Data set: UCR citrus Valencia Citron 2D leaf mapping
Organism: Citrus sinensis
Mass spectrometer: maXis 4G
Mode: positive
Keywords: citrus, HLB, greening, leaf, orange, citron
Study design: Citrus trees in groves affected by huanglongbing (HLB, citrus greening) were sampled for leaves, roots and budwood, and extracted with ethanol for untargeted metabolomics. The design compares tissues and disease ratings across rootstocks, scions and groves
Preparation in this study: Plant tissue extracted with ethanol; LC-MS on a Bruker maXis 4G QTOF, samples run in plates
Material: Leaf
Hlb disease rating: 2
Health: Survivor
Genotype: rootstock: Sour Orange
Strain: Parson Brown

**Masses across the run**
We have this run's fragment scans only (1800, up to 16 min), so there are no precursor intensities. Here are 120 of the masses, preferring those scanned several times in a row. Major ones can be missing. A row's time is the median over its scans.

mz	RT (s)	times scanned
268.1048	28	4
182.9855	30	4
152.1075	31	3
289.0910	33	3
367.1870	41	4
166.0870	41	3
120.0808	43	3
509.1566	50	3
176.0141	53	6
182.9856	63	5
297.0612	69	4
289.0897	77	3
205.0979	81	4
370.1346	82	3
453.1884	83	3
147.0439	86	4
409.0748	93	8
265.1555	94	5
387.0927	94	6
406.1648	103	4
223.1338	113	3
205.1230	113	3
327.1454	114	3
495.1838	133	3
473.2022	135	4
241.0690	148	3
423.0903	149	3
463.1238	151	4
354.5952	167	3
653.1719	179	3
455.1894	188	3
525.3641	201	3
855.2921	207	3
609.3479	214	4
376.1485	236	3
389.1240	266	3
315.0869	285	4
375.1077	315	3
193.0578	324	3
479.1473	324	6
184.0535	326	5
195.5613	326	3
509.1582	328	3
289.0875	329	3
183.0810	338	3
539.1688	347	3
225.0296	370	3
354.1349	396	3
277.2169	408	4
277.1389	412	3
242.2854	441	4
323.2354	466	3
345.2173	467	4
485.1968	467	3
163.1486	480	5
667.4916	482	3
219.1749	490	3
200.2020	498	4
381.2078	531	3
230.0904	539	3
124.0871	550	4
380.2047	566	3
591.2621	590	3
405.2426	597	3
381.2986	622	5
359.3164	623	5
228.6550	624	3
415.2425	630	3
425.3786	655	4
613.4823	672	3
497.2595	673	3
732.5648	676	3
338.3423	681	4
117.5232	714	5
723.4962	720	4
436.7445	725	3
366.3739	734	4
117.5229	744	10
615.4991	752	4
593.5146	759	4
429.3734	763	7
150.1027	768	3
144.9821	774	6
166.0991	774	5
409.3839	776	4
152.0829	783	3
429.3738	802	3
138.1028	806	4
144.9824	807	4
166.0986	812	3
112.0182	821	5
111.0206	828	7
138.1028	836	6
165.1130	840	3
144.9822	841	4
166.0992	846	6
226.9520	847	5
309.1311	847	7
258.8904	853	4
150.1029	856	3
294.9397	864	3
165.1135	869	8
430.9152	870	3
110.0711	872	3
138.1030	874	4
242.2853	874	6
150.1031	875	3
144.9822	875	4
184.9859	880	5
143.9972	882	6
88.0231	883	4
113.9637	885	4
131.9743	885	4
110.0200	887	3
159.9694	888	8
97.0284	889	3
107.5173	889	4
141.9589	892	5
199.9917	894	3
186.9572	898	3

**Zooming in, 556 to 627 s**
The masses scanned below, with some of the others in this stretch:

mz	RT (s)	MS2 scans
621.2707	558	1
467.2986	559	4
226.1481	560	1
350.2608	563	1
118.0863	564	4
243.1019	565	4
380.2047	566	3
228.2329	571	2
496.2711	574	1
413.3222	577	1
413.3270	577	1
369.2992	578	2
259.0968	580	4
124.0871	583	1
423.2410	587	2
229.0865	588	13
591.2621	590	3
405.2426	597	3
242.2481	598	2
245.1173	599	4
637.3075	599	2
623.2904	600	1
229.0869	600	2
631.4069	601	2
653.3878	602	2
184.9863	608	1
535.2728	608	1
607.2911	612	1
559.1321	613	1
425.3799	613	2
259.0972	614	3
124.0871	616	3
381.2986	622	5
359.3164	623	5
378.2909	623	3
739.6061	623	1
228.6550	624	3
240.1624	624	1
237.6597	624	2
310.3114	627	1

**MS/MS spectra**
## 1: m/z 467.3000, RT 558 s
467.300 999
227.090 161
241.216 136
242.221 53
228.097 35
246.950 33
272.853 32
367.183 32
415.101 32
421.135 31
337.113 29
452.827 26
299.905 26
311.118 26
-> Ion formula probably C24H44NaO7+. This ion alone may not settle the call.

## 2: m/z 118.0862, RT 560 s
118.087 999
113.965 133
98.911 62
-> Ion formula probably C5H12NO2+. A better scan would help confirm this.

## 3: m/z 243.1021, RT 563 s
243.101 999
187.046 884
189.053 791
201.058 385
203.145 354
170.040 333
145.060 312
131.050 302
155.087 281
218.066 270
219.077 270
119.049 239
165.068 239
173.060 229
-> Ion formula probably C15H15O3+. Some main peaks are unassigned, so the spectrum may be mixed.

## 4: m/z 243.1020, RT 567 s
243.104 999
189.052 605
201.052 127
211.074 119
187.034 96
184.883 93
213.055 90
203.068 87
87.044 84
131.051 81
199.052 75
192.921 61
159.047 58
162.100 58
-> Mass differences fit CH4O to 211.074.

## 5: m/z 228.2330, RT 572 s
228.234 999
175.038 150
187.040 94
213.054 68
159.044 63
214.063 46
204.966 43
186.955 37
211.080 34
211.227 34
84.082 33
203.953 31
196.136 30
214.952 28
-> Ion formula probably C14H30NO+. A better scan would help confirm this.

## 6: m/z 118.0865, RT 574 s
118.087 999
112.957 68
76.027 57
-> Ion formula C5H12NO2+; adduct and structure open. A better scan would help confirm this.

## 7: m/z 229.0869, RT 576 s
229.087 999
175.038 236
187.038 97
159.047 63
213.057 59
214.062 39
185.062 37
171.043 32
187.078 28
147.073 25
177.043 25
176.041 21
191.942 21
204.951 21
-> C14H13O3+; most likely C14H12O3 as [M+H]+. No structure assigned. A better scan would help confirm this.
Peaks: 229.087 = C14H13O3+ precursor; 187.038 = C11H7O3+ (C3H6 lost); 175.038 = C10H7O3+ (C4H6 lost); 171.043 = C11H7O2+ (C3H6O lost)
Possible structures for C14H12O3 [M+H]+ (probability): 7% Seselin, CC1(C)C=Cc2c(ccc3ccc(=O)oc23)O1; 6% angenomalin, C=C(C)C1Cc2c(ccc3ccc(=O)oc23)O1; 87% something else

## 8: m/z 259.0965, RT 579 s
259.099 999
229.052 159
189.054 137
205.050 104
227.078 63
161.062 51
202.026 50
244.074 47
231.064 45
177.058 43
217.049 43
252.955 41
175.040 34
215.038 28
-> Ion formula C15H15O4+; adduct and structure open.

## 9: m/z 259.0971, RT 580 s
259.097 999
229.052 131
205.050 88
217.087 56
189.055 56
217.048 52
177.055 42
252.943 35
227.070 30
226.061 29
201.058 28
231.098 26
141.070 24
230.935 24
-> Ion formula C15H15O4+; adduct and structure open.

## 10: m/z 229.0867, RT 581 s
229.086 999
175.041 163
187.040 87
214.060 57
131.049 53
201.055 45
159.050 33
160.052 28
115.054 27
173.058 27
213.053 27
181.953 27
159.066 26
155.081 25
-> Mass differences fit C2H4 to 201.055, C3H6 to 187.040. By mass alone: 115.054 C9H7+.

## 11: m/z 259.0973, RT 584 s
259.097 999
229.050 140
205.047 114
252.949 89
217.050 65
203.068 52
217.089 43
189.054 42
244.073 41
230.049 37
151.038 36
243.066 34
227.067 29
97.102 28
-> Ion formula C15H15O4+; adduct and structure open.

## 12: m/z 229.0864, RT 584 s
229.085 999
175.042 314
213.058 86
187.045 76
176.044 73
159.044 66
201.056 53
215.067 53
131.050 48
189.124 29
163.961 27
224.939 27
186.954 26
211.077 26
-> Ion formula C14H13O3+; adduct and structure open. A better scan would help confirm this.

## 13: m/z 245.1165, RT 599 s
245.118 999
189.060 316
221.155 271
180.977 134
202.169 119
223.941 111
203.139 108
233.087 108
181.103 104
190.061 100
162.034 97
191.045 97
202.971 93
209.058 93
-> Ion formula C15H17O3+; adduct and structure open. A better scan would help confirm this. Some main peaks are unassigned, so the spectrum may be mixed.

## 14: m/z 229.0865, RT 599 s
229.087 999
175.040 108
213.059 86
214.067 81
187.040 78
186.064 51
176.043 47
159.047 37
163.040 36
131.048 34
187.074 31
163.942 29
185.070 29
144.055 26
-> C14H13O3+; most likely C14H12O3 as [M+H]+. No structure assigned.

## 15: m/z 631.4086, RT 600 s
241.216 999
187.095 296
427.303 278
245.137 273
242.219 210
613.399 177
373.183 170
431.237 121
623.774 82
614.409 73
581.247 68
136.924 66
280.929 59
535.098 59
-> C33H59O11+; most likely C33H58O11 as [M+H]+. No structure assigned. This ion alone may not settle the call.
Peaks: 613.399 = C33H57O10+ (H2O lost); 427.303 = C24H43O6+; 373.183 = C18H29O8+; 245.137 = C12H21O5+; 241.216 = C15H29O2+; 187.095 = C9H15O4+

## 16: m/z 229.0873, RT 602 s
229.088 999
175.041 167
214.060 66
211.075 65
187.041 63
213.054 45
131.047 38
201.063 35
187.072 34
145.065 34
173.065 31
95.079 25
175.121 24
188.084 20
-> C14H13O3+; most likely C14H12O3 as [M+H]+. No structure assigned.

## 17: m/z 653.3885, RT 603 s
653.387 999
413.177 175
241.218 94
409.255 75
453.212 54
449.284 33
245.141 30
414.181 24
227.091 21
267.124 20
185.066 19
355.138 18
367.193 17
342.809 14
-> Appears at about the same time as scan 15, and the two masses fit one molecule, C33H58O11, as [M+H]+ there and [M+Na]+ here. So this ion is probably C33H58NaO11+.
Peaks: 653.387 = C33H58NaO11+ precursor; 453.212 = C21H34NaO9+; 449.284 = C24H42NaO6+; 367.193 = C16H31O9+; 267.124 = C14H19O5+; 241.218 = C15H29O2+; 227.091 = C11H15O5+; 185.066 = C5H13O7+

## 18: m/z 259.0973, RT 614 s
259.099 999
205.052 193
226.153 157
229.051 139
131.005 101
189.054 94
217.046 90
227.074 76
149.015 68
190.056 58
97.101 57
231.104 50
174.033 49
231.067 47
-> Ion formula C15H15O4+; adduct and structure open. A better scan would help confirm this.

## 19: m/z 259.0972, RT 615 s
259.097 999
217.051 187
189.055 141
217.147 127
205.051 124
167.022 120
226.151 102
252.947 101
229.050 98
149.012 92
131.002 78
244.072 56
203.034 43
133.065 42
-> Ion formula C15H15O4+; adduct and structure open.

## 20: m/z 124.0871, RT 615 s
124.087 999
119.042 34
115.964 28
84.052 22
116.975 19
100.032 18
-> Ion formula C6H10N3+; adduct and structure open. A better scan would help confirm this.

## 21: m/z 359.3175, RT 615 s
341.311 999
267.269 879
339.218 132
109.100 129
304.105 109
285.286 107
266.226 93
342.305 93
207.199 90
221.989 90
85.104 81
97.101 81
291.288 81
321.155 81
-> Ion formula probably C21H43O4+.

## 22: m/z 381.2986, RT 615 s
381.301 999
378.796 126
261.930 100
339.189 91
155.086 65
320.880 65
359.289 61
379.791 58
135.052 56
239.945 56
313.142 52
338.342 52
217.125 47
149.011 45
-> Ion formula probably C23H41O4+. A better scan would help confirm this.

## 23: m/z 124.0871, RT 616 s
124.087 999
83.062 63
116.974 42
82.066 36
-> Ion formula C6H10N3+; adduct and structure open. A better scan would help confirm this.

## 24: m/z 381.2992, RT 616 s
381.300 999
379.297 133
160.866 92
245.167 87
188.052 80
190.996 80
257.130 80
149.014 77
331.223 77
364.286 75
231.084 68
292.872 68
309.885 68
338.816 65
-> Ion formula probably C23H41O4+. A better scan would help confirm this.

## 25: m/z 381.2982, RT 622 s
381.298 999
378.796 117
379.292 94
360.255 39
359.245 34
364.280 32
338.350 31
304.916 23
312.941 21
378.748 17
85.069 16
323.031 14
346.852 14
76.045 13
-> Ion formula C21H42NaO4+; adduct and structure open. This ion alone may not settle the call.

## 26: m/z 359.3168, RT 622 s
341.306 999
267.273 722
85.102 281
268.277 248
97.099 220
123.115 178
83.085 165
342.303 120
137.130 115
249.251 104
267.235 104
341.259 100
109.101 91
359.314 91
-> C21H43O4+; most likely C21H42O4 as [M+H]+. No structure assigned. Class: Glycerolipids.
Peaks: 359.314 = C21H43O4+ precursor; 341.306 = C21H41O3+ (H2O lost); 123.115 = C9H15+; 109.101 = C8H13+; 85.102 = C6H13+; 83.085 = C6H11+

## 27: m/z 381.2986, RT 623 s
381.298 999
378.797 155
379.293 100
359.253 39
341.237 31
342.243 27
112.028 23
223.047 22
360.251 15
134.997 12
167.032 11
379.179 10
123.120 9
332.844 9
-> Elutes with scan 26, and together they fit one molecule, C21H42O4, as [M+H]+ there and [M+Na]+ here. The ion is then C21H42NaO4+.

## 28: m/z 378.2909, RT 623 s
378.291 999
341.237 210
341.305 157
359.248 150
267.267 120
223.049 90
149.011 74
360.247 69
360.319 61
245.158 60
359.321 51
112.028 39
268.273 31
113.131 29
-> By mass alone: 113.131 C8H17+.

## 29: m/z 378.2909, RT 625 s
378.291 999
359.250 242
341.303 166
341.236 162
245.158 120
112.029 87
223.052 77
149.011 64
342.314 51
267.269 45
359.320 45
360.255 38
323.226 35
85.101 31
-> Mass differences fit HCl to 342.314. By mass alone: 85.101 C6H13+.

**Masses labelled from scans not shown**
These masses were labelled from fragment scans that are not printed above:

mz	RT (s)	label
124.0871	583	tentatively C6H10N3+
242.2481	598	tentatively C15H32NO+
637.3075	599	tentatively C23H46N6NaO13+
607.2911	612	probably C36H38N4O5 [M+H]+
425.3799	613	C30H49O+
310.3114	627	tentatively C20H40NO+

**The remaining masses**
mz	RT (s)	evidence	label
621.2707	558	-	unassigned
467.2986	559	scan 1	tentatively C24H44NaO7+
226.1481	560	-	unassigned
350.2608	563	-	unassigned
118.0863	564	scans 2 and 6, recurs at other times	tentatively C5H12NO2+ (perhaps background, or a peak's tail)
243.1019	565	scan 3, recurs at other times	tentatively C15H15O3+ (the spectrum may be mixed) (perhaps background, or a peak's tail)
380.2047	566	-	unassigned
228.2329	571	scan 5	tentatively C14H30NO+
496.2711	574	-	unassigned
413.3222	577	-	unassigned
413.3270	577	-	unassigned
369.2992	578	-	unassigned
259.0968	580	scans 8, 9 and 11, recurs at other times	probably C15H15O4+ (perhaps background, or a peak's tail)
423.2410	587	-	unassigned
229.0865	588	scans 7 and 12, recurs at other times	probably C14H12O3 [M+H]+ (perhaps background, or a peak's tail)
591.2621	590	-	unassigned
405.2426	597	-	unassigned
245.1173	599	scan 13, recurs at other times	probably C15H17O3+ (the spectrum may be mixed) (perhaps background, or a peak's tail)
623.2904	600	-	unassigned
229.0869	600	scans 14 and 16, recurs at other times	probably C14H12O3 [M+H]+ (perhaps background, or a peak's tail)
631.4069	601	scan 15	probably C33H58O11 [M+H]+
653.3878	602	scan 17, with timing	probably [M+Na]+ of the molecule that gives 631.4069 (C33H58O11)
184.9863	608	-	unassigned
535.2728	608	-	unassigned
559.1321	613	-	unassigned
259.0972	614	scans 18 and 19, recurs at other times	probably C15H15O4+ (perhaps background, or a peak's tail)
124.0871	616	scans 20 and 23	probably C6H10N3+
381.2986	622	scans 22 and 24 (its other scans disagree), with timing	tentatively C23H41O4+, though it may just be [M+Na]+ of the molecule that gives 359.3164 (C21H42O4)
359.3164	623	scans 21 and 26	probably C21H42O4 [M+H]+
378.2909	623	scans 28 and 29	unassigned
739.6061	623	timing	probably [2M+Na]+ of the molecule that gives 359.3164 (C21H42O4)
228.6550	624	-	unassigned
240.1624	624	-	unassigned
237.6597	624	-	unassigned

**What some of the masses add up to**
- At 601 s, 2 masses probably come from one molecule, C33H58O11: 631.4069 [M+H]+ and 653.3878 [M+Na]+.
- At 623 s, 2 masses probably come from one molecule, C21H42O4: 359.3164 [M+H]+ and 739.6061 [2M+Na]+.